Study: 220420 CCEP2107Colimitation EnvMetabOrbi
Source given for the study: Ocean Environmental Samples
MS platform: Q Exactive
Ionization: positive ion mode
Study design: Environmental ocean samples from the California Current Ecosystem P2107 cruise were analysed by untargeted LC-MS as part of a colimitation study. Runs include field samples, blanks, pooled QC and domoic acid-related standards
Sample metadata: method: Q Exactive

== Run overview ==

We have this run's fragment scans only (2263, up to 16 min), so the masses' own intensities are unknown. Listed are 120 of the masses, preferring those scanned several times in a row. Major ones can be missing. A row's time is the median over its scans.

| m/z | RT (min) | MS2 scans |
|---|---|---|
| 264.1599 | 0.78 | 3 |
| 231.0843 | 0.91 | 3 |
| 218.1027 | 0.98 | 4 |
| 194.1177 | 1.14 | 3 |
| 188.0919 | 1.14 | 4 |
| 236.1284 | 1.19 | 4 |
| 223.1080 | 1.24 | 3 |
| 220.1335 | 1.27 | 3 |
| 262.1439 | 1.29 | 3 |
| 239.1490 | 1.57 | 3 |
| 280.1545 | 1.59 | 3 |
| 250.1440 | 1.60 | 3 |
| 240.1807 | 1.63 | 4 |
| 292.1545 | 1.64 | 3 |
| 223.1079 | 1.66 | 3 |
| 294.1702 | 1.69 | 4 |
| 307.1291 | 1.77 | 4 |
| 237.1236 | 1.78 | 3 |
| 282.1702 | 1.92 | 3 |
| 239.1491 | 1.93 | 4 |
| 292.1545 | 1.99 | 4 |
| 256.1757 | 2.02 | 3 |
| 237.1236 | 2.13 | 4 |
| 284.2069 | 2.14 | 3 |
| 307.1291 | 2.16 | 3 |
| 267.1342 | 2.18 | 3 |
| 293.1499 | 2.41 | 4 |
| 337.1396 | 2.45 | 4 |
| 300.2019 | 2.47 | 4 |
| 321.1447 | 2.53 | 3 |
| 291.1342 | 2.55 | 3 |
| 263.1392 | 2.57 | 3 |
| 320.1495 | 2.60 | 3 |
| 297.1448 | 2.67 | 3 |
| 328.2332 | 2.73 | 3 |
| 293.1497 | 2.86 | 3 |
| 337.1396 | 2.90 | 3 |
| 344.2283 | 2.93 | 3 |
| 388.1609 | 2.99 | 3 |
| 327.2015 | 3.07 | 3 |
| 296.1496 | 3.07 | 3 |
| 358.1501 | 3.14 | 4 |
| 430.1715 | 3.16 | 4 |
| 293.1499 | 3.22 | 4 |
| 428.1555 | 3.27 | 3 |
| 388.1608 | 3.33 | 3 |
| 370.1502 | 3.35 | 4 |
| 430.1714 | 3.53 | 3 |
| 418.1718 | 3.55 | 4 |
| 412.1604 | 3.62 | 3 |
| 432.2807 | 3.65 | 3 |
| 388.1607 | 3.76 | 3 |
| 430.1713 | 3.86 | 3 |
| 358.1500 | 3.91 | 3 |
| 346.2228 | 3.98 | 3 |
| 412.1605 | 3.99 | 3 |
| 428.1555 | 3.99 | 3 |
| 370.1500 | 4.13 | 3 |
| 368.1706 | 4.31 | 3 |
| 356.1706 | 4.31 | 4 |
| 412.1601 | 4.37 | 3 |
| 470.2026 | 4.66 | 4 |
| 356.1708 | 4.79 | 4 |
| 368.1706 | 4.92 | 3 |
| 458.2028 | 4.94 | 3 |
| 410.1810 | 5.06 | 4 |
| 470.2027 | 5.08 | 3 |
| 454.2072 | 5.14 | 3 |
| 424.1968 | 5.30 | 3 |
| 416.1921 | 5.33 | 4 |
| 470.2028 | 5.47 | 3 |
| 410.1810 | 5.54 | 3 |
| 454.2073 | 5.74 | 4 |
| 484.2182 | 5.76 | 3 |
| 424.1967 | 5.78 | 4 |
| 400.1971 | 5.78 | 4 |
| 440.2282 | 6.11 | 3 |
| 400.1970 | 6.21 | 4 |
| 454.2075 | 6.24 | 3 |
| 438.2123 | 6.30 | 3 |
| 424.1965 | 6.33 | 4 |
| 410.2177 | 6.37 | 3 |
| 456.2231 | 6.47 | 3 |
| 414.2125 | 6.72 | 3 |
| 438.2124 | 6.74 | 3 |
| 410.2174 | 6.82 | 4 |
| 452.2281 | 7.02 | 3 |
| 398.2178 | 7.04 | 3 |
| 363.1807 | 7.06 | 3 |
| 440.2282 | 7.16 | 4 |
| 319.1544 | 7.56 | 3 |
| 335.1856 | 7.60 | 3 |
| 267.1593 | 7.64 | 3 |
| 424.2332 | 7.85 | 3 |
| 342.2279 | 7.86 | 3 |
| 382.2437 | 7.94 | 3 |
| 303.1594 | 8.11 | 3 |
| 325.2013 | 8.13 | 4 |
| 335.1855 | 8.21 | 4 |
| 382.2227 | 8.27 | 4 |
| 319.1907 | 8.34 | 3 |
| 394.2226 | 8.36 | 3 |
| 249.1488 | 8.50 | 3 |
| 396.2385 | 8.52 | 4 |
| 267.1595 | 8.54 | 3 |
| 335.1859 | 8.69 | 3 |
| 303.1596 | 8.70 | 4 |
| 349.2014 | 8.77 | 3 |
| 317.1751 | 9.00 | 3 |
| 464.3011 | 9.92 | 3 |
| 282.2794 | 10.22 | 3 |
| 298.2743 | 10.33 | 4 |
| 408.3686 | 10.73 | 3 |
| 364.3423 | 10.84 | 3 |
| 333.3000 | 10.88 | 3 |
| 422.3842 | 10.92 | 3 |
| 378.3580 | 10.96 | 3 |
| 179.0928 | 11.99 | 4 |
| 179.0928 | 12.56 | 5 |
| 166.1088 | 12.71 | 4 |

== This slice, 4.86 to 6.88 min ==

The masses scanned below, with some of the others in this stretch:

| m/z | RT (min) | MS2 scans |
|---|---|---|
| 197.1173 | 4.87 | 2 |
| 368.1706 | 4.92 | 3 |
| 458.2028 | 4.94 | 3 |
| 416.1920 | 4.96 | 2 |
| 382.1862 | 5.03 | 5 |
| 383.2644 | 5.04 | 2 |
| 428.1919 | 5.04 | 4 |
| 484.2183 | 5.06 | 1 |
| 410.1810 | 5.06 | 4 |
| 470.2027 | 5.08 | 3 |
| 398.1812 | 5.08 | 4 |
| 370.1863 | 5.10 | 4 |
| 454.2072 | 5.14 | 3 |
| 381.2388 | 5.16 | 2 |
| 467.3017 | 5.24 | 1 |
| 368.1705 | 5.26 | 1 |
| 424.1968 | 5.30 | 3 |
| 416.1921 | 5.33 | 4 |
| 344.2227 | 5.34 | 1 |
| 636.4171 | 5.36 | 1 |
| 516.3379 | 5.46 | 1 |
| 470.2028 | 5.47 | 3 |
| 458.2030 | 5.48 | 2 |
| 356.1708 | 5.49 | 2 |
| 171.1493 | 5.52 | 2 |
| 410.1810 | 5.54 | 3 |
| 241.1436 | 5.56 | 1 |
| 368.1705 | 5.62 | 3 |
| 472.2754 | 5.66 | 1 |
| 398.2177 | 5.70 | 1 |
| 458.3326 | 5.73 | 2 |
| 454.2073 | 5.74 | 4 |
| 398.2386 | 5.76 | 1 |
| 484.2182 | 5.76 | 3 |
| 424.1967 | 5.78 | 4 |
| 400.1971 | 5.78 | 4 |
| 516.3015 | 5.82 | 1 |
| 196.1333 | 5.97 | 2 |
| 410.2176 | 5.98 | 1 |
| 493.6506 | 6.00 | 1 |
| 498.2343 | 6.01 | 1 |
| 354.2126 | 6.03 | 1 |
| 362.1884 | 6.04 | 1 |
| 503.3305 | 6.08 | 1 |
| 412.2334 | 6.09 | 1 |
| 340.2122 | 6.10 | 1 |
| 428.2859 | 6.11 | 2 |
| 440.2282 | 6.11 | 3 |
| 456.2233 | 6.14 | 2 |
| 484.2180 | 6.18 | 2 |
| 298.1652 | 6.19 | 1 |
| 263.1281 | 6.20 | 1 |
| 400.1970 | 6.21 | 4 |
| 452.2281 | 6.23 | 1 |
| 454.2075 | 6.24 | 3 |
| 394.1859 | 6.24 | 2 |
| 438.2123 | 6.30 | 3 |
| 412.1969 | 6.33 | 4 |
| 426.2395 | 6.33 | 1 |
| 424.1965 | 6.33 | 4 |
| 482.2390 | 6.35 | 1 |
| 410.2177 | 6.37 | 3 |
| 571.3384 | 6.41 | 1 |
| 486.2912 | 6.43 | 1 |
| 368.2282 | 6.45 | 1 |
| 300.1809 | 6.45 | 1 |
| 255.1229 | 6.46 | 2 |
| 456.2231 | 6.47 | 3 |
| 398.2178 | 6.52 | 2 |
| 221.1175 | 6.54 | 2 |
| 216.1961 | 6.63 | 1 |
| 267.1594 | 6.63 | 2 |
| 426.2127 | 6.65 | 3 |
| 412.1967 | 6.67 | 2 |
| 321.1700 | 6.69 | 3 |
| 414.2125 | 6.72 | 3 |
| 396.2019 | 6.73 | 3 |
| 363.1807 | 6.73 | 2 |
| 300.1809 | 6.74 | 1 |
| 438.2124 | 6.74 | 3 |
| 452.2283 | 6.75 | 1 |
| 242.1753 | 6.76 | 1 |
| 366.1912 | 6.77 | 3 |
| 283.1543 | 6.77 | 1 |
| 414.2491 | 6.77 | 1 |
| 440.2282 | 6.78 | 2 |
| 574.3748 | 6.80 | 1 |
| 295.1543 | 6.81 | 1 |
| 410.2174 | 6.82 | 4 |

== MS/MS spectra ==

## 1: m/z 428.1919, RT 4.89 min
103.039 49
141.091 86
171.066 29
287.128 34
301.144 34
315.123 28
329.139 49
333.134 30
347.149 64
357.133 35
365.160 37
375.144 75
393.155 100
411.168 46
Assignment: Ion C20H30NO9+, likely [M+NH4]+ of C20H26O9; structure open.
Peak assignments: 103.039 C4H7O3+; 141.091 C8H13O2+; 171.066 C8H11O4+; 287.128 C17H19O4+; 301.144 C18H21O4+; 315.123 C18H19O5+; 329.139 C19H21O5+; 333.134 C18H21O6+; 347.149 C19H23O6+; 357.133 C20H21O6+; 365.160 C19H25O7+ (loss of CH5NO2); 375.144 C20H23O7+ (loss of 2 H2O + NH3); 393.155 C20H25O8+ (loss of H2O + NH3)

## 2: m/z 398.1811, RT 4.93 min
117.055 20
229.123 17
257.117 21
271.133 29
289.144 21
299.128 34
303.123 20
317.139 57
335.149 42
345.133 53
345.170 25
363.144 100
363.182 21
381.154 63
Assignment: Ion C19H28NO8+, likely [M+NH4]+ of C19H24O8; structure open.
Peak assignments: 117.055 C5H9O3+; 229.123 C15H17O2+; 257.117 C16H17O3+; 271.133 C17H19O3+; 289.144 C17H21O4+; 299.128 C18H19O4+; 303.123 C17H19O5+; 317.139 C18H21O5+; 335.149 C18H23O6+ (loss of CH5NO2); 345.133 C19H21O6+ (loss of 2 H2O + NH3); 363.144 C19H23O7+ (loss of H2O + NH3); 381.154 C19H25O8+ (loss of NH3)

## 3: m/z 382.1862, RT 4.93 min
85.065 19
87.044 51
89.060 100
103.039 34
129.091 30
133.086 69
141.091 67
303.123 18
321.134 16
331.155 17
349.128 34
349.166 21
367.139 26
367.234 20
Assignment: Ion C19H28NO7+, likely [M+NH4]+ of C19H24O7; structure open.
Peak assignments: 85.065 C5H9O+; 87.044 C4H7O2+; 89.060 C4H9O2+; 103.039 C4H7O3+; 129.091 C7H13O2+; 133.086 C6H13O3+; 141.091 C8H13O2+; 303.123 C17H19O5+; 321.134 C17H21O6+ (loss of C2H7NO)

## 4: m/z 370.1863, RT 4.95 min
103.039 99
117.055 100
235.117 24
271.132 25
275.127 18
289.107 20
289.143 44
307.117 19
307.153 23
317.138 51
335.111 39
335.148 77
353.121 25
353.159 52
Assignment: Ion C18H28NO7+, likely [M+NH4]+ of C18H24O7; structure open.
Peak assignments: 103.039 C4H7O3+; 117.055 C5H9O3+; 235.117 C10H19O6+; 271.132 C17H19O3+; 275.127 C16H19O4+; 289.107 C16H17O5+; 289.143 C17H21O4+; 307.117 C16H19O6+; 307.153 C17H23O5+ (loss of CH5NO2); 317.138 C18H21O5+ (loss of 2 H2O + NH3); 335.148 C18H23O6+ (loss of H2O + NH3); 353.159 C18H25O7+ (loss of NH3)

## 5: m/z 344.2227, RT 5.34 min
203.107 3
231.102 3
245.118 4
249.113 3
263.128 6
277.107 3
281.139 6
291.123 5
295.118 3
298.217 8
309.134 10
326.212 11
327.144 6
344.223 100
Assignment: Ion C21H30NO3+, likely [M+H]+ of C21H29NO3; structure open.
Peak assignments: 203.107 C13H15O2+; 231.102 C14H15O3+; 245.118 C15H17O3+ (loss of C6H13N); 298.217 C20H28NO+ (loss of CH2O2); 326.212 C21H28NO2+ (loss of H2O); 344.223 C21H30NO3+ (precursor)

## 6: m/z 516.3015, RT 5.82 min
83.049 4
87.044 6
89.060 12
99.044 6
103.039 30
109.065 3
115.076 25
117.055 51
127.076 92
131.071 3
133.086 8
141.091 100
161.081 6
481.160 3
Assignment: Ion C22H46NO12+, likely [M+NH4]+ of C22H42O12; structure open. A better scan would help confirm this.
Peak assignments: 83.049 C5H7O+; 87.044 C4H7O2+; 89.060 C4H9O2+; 99.044 C5H7O2+; 103.039 C4H7O3+; 115.076 C6H11O2+; 117.055 C5H9O3+; 127.076 C7H11O2+; 133.086 C6H13O3+; 141.091 C8H13O2+; 161.081 C7H13O4+

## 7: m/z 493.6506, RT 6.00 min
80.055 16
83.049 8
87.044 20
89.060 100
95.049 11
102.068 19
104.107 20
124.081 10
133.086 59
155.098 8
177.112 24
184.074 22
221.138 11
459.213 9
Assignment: By mass alone: 133.086 C6H13O3+, 104.107 C5H14NO+, 95.049 C6H7O+, 89.060 C4H9O2+, 87.044 C4H7O2+, 83.049 C5H7O+. Often a marker: 133.086 (polyethylene glycol unit), 104.107 (choline), 89.060 (polyethylene glycol unit); isomers are possible. No formula scored well. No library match.

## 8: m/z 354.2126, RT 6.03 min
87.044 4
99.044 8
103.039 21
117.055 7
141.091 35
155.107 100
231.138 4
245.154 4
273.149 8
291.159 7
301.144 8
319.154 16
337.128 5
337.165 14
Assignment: Ion formula probably C15H32NO8+.
Peak assignments: 87.044 C4H7O2+; 99.044 C5H7O2+; 103.039 C4H7O3+; 117.055 C5H9O3+; 141.091 C8H13O2+; 155.107 C9H15O2+

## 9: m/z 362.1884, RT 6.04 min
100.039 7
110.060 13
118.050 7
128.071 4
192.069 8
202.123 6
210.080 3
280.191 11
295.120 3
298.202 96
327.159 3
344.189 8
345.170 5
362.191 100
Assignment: By mass alone: 118.050 C4H8NO3+, 110.060 C6H8NO+, 100.039 C4H6NO2+. No formula scored well. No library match.

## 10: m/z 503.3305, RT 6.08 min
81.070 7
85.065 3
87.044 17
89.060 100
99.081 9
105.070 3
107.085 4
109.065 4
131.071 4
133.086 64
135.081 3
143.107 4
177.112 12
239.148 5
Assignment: By mass alone: 133.086 C6H13O3+, 99.081 C6H11O+, 89.060 C4H9O2+, 87.044 C4H7O2+, 81.070 C6H9+. Often a marker: 133.086 (polyethylene glycol unit), 89.060 (polyethylene glycol unit); isomers are possible. No formula scored well. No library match.

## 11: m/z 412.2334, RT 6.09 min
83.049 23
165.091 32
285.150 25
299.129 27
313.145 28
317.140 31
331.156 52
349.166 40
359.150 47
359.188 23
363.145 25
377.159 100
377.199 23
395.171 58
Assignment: Ion C21H34NO7+, likely [M+NH4]+ of C21H30O7; structure open.
Peak assignments: 83.049 C5H7O+; 165.091 C10H13O2+; 285.150 C18H21O3+; 299.129 C18H19O4+; 313.145 C19H21O4+; 317.140 C18H21O5+; 331.156 C19H23O5+; 349.166 C19H25O6+

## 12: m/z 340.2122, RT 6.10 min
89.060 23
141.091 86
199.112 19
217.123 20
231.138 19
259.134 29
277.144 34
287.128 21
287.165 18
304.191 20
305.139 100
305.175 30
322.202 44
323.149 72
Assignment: Ion formula C18H30NO5+; adduct and structure open.
Peak assignments: 141.091 C8H13O2+; 231.138 C15H19O2+; 259.134 C16H19O3+; 277.144 C16H21O4+; 287.165 C18H23O3+ (loss of 2 H2O + NH3); 304.191 C18H26NO3+ (loss of 2 H2O); 305.175 C18H25O4+ (loss of H2O + NH3); 322.202 C18H28NO4+ (loss of H2O)

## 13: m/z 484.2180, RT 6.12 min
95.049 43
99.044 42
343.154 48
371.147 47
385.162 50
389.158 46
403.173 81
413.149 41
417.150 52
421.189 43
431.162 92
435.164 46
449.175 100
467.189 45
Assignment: Ion formula C23H34NO10+; adduct and structure open. A better scan would help confirm this.
Peak assignments: 95.049 C6H7O+; 99.044 C5H7O2+; 343.154 C20H23O5+; 435.164 C22H27O9+

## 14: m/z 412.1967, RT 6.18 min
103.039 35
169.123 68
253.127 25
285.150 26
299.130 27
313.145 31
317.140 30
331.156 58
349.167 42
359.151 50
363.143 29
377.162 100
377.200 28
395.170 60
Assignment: Ion C20H30NO8+, likely [M+NH4]+ of C20H26O8; structure open.

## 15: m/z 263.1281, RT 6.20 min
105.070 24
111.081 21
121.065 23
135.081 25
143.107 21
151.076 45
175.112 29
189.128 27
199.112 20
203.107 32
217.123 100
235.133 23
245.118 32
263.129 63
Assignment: Losses from the precursor: H2O to 245.118, CH2O2 to 217.123, C2H4O2 to 203.107, C2H2O3 to 189.128. By mass alone: 143.107 C8H15O2+, 135.081 C9H11O+, 121.065 C8H9O+, 111.081 C7H11O+, 105.070 C8H9+. No formula scored well. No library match.

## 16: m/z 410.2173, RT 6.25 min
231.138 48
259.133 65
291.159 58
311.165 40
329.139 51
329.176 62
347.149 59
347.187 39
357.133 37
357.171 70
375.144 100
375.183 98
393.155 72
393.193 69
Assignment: Ion C21H32NO7+, likely [M+NH4]+ of C21H28O7; structure open.
Peak assignments: 231.138 C15H19O2+; 259.133 C16H19O3+; 291.159 C17H23O4+; 311.165 C20H23O3+; 329.139 C19H21O5+; 329.176 C20H25O4+; 347.149 C19H23O6+; 347.187 C20H27O5+ (loss of CH5NO2); 357.171 C21H25O5+ (loss of 2 H2O + NH3)

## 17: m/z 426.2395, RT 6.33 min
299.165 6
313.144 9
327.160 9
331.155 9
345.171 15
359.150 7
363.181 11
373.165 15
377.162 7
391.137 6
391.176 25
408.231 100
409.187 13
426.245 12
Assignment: Formula candidates: C22H37NO5P+ 0.37. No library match.

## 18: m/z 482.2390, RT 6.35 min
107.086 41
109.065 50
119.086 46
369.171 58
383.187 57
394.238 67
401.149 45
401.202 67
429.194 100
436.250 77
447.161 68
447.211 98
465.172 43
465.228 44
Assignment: Ion formula C24H36NO9+; adduct and structure open.
Peak assignments: 107.086 C8H11+; 109.065 C7H9O+; 119.086 C9H11+; 369.171 C22H25O5+; 383.187 C23H27O5+

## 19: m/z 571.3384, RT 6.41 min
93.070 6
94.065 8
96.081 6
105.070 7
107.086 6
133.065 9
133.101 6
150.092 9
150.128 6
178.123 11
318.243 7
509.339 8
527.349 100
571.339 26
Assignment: Ion C32H47N2O7+, likely [M+H]+ of C32H46N2O7; structure open.
Peak assignments: 93.070 C7H9+; 94.065 C6H8N+; 96.081 C6H10N+; 105.070 C8H9+; 107.086 C8H11+; 133.065 C9H9O+; 133.101 C10H13+; 150.092 C9H12NO+; 150.128 C10H16N+; 178.123 C11H16NO+; 318.243 C20H32NO2+; 509.339 C31H45N2O4+ (loss of CH2O3); 527.349 C31H47N2O5+ (loss of CO2); 571.339 C32H47N2O7+ (precursor)

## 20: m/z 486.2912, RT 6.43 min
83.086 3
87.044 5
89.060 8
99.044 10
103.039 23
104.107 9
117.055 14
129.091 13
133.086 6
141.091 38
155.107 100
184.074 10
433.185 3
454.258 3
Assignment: Ion C21H44NO11+, likely [M+NH4]+ of C21H40O11; structure open. Likely class: Carboxylic acids and derivatives. A better scan would help confirm this.
Peak assignments: 87.044 C4H7O2+; 89.060 C4H9O2+; 99.044 C5H7O2+; 103.039 C4H7O3+; 117.055 C5H9O3+; 129.091 C7H13O2+; 133.086 C6H13O3+; 141.091 C8H13O2+; 155.107 C9H15O2+

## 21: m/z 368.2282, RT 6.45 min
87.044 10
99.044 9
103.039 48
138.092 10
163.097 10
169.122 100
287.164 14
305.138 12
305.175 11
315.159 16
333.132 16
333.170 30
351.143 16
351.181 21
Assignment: Ion C16H34NO8+, likely [M+NH4]+ of C16H30O8; structure open.
Peak assignments: 87.044 C4H7O2+; 99.044 C5H7O2+; 103.039 C4H7O3+; 163.097 C7H15O4+; 169.122 C10H17O2+

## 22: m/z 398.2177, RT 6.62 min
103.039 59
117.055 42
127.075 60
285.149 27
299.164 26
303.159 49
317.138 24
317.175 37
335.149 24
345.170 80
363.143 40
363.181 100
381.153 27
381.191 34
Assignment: Ion C20H32NO7+, likely [M+NH4]+ of C20H28O7; structure open.
Peak assignments: 103.039 C4H7O3+; 117.055 C5H9O3+; 127.075 C7H11O2+; 285.149 C18H21O3+; 299.164 C19H23O3+; 303.159 C18H23O4+; 317.138 C18H21O5+; 317.175 C19H25O4+; 335.149 C18H23O6+; 345.170 C20H25O5+ (loss of 2 H2O + NH3); 363.181 C20H27O6+ (loss of H2O + NH3); 381.191 C20H29O7+ (loss of NH3)

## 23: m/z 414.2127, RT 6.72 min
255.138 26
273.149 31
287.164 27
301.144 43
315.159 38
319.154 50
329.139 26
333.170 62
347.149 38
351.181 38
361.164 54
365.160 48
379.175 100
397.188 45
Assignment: Ion C20H32NO8+, likely [M+NH4]+ of C20H28O8; structure open.
Peak assignments: 255.138 C17H19O2+; 273.149 C17H21O3+; 287.164 C18H23O3+; 301.144 C18H21O4+; 315.159 C19H23O4+; 319.154 C18H23O5+; 329.139 C19H21O5+; 333.170 C19H25O5+; 347.149 C19H23O6+; 351.181 C19H27O6+ (loss of CH5NO2); 361.164 C20H25O6+ (loss of 2 H2O + NH3); 365.160 C19H25O7+; 379.175 C20H27O7+ (loss of H2O + NH3)

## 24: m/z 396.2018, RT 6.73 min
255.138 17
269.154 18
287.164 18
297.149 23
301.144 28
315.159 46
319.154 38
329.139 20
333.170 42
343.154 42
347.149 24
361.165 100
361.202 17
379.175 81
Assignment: Ion C20H30NO7+, likely [M+NH4]+ of C20H26O7; structure open.
Peak assignments: 255.138 C17H19O2+; 269.154 C18H21O2+; 287.164 C18H23O3+; 297.149 C19H21O3+; 301.144 C18H21O4+; 315.159 C19H23O4+; 319.154 C18H23O5+ (loss of C2H7NO2); 329.139 C19H21O5+; 333.170 C19H25O5+ (loss of CH5NO2); 343.154 C20H23O5+ (loss of 2 H2O + NH3); 347.149 C19H23O6+; 361.165 C20H25O6+ (loss of H2O + NH3); 379.175 C20H27O7+ (loss of NH3)

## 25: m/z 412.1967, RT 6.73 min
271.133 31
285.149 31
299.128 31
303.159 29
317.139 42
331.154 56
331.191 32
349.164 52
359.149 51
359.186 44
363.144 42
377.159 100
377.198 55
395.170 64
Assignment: Ion C20H30NO8+, likely [M+NH4]+ of C20H26O8; structure open.
Peak assignments: 271.133 C17H19O3+; 285.149 C18H21O3+; 299.128 C18H19O4+; 303.159 C18H23O4+; 317.139 C18H21O5+; 331.154 C19H23O5+; 349.164 C19H25O6+ (loss of CH5NO2); 359.149 C20H23O6+ (loss of 2 H2O + NH3); 363.144 C19H23O7+; 377.159 C20H25O7+ (loss of H2O + NH3); 395.170 C20H27O8+ (loss of NH3)

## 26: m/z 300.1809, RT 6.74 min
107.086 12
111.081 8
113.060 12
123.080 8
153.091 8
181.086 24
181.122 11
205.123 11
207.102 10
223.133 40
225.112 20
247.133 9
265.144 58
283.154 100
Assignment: Ion C15H26NO5+, likely [M+NH4]+ of C15H22O5; structure open.
Peak assignments: 107.086 C8H11+; 111.081 C7H11O+; 113.060 C6H9O2+; 123.080 C8H11O+; 153.091 C9H13O2+; 181.086 C10H13O3+; 181.122 C11H17O2+; 205.123 C13H17O2+; 207.102 C12H15O3+; 223.133 C13H19O3+ (loss of C2H7NO2); 225.112 C12H17O4+ (loss of C3H9NO); 247.133 C15H19O3+ (loss of 2 H2O + NH3); 265.144 C15H21O4+ (loss of H2O + NH3); 283.154 C15H23O5+ (loss of NH3)

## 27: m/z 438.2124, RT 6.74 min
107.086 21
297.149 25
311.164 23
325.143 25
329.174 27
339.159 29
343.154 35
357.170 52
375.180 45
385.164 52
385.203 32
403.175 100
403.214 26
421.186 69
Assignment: Ion C22H32NO8+, likely [M+NH4]+ of C22H28O8; structure open.
Peak assignments: 107.086 C8H11+; 297.149 C19H21O3+; 311.164 C20H23O3+; 325.143 C20H21O4+; 329.174 C20H25O4+; 339.159 C21H23O4+; 343.154 C20H23O5+; 357.170 C21H25O5+; 375.180 C21H27O6+ (loss of CH5NO2); 385.164 C22H25O6+ (loss of 2 H2O + NH3); 403.175 C22H27O7+ (loss of H2O + NH3); 421.186 C22H29O8+ (loss of NH3)

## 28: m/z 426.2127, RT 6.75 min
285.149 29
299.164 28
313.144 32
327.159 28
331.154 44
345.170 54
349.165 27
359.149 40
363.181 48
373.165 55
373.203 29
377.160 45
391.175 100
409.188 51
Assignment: Ion C21H32NO8+, likely [M+NH4]+ of C21H28O8; structure open.
Peak assignments: 285.149 C18H21O3+; 299.164 C19H23O3+; 313.144 C19H21O4+; 327.159 C20H23O4+; 331.154 C19H23O5+; 345.170 C20H25O5+; 349.165 C19H25O6+ (loss of C2H7NO2); 359.149 C20H23O6+; 363.181 C20H27O6+ (loss of CH5NO2); 373.165 C21H25O6+ (loss of 2 H2O + NH3); 377.160 C20H25O7+; 391.175 C21H27O7+ (loss of H2O + NH3); 409.188 C21H29O8+ (loss of NH3)

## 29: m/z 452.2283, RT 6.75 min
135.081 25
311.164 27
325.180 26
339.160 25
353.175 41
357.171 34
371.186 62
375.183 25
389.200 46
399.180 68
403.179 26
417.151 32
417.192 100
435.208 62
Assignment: Ion C23H34NO8+, likely [M+NH4]+ of C23H30O8; structure open.
Peak assignments: 135.081 C9H11O+; 311.164 C20H23O3+; 325.180 C21H25O3+; 339.160 C21H23O4+; 353.175 C22H25O4+; 357.171 C21H25O5+; 371.186 C22H27O5+; 399.180 C23H27O6+ (loss of 2 H2O + NH3); 417.192 C23H29O7+ (loss of H2O + NH3)

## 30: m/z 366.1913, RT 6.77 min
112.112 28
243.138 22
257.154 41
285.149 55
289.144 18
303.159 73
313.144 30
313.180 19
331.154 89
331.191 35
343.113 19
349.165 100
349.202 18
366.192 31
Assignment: Ion formula C19H28NO6+; adduct and structure open.
Peak assignments: 243.138 C16H19O2+; 257.154 C17H21O2+; 285.149 C18H21O3+; 289.144 C17H21O4+ (loss of C2H7NO2); 303.159 C18H23O4+ (loss of CH5NO2); 313.144 C19H21O4+ (loss of 2 H2O + NH3); 331.154 C19H23O5+ (loss of H2O + NH3); 349.165 C19H25O6+ (loss of NH3); 366.192 C19H28NO6+ (precursor)

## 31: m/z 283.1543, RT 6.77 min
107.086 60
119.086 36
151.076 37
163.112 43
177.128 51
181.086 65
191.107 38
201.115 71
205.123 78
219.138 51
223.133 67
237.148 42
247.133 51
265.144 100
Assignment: Comes out with scan 26, and the two masses fit one molecule, C15H22O5, as [M+NH4]+ there and [M+H]+ here. The ion is then C15H23O5+.
Peak assignments: 107.086 C8H11+; 119.086 C9H11+; 151.076 C9H11O2+; 163.112 C11H15O+; 177.128 C12H17O+; 181.086 C10H13O3+; 191.107 C12H15O2+ (loss of C3H8O3); 205.123 C13H17O2+ (loss of C2H6O3); 219.138 C14H19O2+ (loss of CH2O2 + H2O); 223.133 C13H19O3+ (loss of C2H4O2); 237.148 C14H21O3+ (loss of CH2O2); 247.133 C15H19O3+ (loss of 2 H2O); 265.144 C15H21O4+ (loss of H2O)

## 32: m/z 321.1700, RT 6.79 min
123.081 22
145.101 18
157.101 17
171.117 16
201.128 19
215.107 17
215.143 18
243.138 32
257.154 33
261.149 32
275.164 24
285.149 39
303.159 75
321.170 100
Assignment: Ion formula C18H25O5+; adduct and structure open.
Peak assignments: 123.081 C8H11O+; 145.101 C11H13+; 157.101 C12H13+; 171.117 C13H15+; 201.128 C14H17O+; 215.107 C14H15O2+; 215.143 C15H19O+; 243.138 C16H19O2+ (loss of C2H6O3); 257.154 C17H21O2+ (loss of CH2O2 + H2O); 261.149 C16H21O3+ (loss of C2H4O2); 275.164 C17H23O3+ (loss of CH2O2); 285.149 C18H21O3+ (loss of 2 H2O); 303.159 C18H23O4+ (loss of H2O); 321.170 C18H25O5+ (precursor)

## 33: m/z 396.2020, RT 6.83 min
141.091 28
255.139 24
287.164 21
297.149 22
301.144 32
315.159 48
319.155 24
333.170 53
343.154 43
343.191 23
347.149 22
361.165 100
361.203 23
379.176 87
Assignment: Ion C20H30NO7+, likely [M+NH4]+ of C20H26O7; structure open.
Peak assignments: 141.091 C8H13O2+; 255.139 C17H19O2+; 287.164 C18H23O3+; 297.149 C19H21O3+; 301.144 C18H21O4+; 315.159 C19H23O4+; 319.155 C18H23O5+ (loss of C2H7NO2); 333.170 C19H25O5+ (loss of CH5NO2); 343.154 C20H23O5+ (loss of 2 H2O + NH3); 347.149 C19H23O6+; 361.165 C20H25O6+ (loss of H2O + NH3); 379.176 C20H27O7+ (loss of NH3)

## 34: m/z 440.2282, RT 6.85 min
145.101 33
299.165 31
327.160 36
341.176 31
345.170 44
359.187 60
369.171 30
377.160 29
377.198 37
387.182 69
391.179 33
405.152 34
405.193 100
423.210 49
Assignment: Ion C22H34NO8+, likely [M+NH4]+ of C22H30O8; structure open.
Peak assignments: 145.101 C11H13+; 299.165 C19H23O3+; 327.160 C20H23O4+; 341.176 C21H25O4+; 345.170 C20H25O5+; 359.187 C21H27O5+; 369.171 C22H25O5+; 377.160 C20H25O7+; 387.182 C22H27O6+ (loss of 2 H2O + NH3); 405.193 C22H29O7+ (loss of H2O + NH3)

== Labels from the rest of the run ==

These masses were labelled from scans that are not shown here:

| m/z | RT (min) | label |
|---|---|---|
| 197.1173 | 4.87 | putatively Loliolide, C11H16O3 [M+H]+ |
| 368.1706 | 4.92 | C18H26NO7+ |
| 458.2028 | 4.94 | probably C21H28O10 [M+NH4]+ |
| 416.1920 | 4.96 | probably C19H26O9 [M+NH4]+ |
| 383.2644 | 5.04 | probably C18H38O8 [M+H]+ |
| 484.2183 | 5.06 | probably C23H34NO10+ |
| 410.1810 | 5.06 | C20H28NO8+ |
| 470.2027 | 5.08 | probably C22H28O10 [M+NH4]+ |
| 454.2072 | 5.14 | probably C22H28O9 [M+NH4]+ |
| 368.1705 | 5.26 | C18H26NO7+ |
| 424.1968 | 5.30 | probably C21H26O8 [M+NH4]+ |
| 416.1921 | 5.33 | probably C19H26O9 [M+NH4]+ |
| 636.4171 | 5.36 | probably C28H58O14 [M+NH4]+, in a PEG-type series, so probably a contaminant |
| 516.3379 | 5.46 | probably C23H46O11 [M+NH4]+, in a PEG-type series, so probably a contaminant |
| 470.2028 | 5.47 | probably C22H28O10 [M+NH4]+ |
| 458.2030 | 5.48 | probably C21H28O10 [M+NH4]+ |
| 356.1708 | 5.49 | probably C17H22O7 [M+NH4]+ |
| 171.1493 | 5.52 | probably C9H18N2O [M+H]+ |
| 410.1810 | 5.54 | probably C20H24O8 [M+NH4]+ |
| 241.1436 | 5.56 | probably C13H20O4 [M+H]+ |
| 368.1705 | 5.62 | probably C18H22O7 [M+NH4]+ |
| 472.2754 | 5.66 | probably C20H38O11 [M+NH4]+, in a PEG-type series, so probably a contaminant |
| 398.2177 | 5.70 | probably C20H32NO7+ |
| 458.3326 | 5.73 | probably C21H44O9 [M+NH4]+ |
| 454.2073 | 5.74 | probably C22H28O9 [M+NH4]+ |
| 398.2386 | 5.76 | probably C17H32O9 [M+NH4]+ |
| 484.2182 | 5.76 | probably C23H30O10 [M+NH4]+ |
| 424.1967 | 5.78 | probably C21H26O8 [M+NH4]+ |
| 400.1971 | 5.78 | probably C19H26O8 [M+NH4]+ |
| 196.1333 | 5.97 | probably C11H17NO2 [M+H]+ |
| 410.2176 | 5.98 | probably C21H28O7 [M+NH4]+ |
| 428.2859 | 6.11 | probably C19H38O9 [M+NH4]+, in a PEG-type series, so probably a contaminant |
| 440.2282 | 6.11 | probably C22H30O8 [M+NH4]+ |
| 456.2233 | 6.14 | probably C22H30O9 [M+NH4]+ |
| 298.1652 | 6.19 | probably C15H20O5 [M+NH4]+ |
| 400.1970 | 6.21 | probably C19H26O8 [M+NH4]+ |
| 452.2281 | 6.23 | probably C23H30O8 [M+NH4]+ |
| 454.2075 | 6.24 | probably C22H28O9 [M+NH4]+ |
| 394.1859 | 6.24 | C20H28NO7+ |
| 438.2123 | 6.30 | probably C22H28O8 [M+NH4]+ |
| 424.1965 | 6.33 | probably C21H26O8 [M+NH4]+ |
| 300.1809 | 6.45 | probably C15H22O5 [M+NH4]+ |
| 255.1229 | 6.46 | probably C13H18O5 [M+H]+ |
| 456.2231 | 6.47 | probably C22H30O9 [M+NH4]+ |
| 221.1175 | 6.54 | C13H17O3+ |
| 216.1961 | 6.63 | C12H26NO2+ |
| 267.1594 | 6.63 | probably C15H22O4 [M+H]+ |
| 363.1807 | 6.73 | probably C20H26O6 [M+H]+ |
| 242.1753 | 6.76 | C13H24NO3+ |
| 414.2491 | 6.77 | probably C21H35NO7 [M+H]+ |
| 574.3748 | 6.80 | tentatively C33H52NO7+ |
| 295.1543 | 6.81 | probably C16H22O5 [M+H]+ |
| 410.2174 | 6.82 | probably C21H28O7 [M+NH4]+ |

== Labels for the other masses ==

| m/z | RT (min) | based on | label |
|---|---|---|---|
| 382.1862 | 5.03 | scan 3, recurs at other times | probably C19H24O7 [M+NH4]+ (perhaps background, or a peak's tail) |
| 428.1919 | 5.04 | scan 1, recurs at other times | probably C20H26O9 [M+NH4]+ (perhaps background, or a peak's tail) |
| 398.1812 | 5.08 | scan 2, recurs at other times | probably C19H24O8 [M+NH4]+ (perhaps background, or a peak's tail) |
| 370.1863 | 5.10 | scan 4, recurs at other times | probably C18H24O7 [M+NH4]+ (perhaps background, or a peak's tail) |
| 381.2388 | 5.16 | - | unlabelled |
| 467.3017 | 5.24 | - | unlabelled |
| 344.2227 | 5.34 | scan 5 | probably C21H29NO3 [M+H]+ |
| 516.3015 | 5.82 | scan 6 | probably C22H42O12 [M+NH4]+, in a PEG-type series, so probably a contaminant |
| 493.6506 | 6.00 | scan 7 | unlabelled |
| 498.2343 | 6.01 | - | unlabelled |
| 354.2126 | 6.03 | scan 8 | tentatively C15H32NO8+ |
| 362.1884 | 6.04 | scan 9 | unlabelled |
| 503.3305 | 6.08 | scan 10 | unlabelled |
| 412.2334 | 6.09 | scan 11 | probably C21H30O7 [M+NH4]+ |
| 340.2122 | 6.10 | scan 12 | C18H30NO5+ |
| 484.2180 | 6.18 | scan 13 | probably C23H34NO10+ |
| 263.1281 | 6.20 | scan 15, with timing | probably [M+H-H2O]+ of the molecule that gives 298.1652 (C15H20O5) |
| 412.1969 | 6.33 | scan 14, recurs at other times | probably C20H26O8 [M+NH4]+ (perhaps background, or a peak's tail) |
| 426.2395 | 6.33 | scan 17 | unlabelled |
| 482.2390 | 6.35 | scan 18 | C24H36NO9+ |
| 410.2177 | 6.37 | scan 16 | probably C21H28O7 [M+NH4]+ |
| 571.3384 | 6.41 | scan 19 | probably C32H46N2O7 [M+H]+ |
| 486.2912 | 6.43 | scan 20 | probably C21H40O11 [M+NH4]+, in a PEG-type series, so probably a contaminant |
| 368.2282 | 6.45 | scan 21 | probably C16H30O8 [M+NH4]+ |
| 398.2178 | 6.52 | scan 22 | probably C20H28O7 [M+NH4]+ |
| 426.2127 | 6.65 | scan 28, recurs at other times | probably C21H28O8 [M+NH4]+ (perhaps background, or a peak's tail) |
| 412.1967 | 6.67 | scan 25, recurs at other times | probably C20H26O8 [M+NH4]+ (perhaps background, or a peak's tail) |
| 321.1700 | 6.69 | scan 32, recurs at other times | C18H25O5+ (perhaps background, or a peak's tail) |
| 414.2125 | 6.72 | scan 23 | probably C20H28O8 [M+NH4]+ |
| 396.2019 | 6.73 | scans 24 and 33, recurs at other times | probably C20H26O7 [M+NH4]+ (perhaps background, or a peak's tail) |
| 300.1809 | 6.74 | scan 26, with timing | probably [M+NH4]+ of the molecule that gives 283.1543 (C15H22O5) |
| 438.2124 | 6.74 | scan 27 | probably C22H28O8 [M+NH4]+ |
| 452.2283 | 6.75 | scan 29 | probably C23H30O8 [M+NH4]+ |
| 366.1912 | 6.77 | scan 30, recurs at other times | C19H28NO6+ (perhaps background, or a peak's tail) |
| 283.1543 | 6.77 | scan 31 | probably C15H22O5 [M+H]+ |
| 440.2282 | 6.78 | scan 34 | probably C22H30O8 [M+NH4]+ |

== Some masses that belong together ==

- At 6.19 min, 2 masses probably come from one molecule, C15H20O5: 298.1652 [M+NH4]+ and 263.1281 [M+H-H2O]+.
- At 6.77 min, 2 masses probably come from one molecule, C15H22O5: 283.1543 [M+H]+ and 300.1809 [M+NH4]+.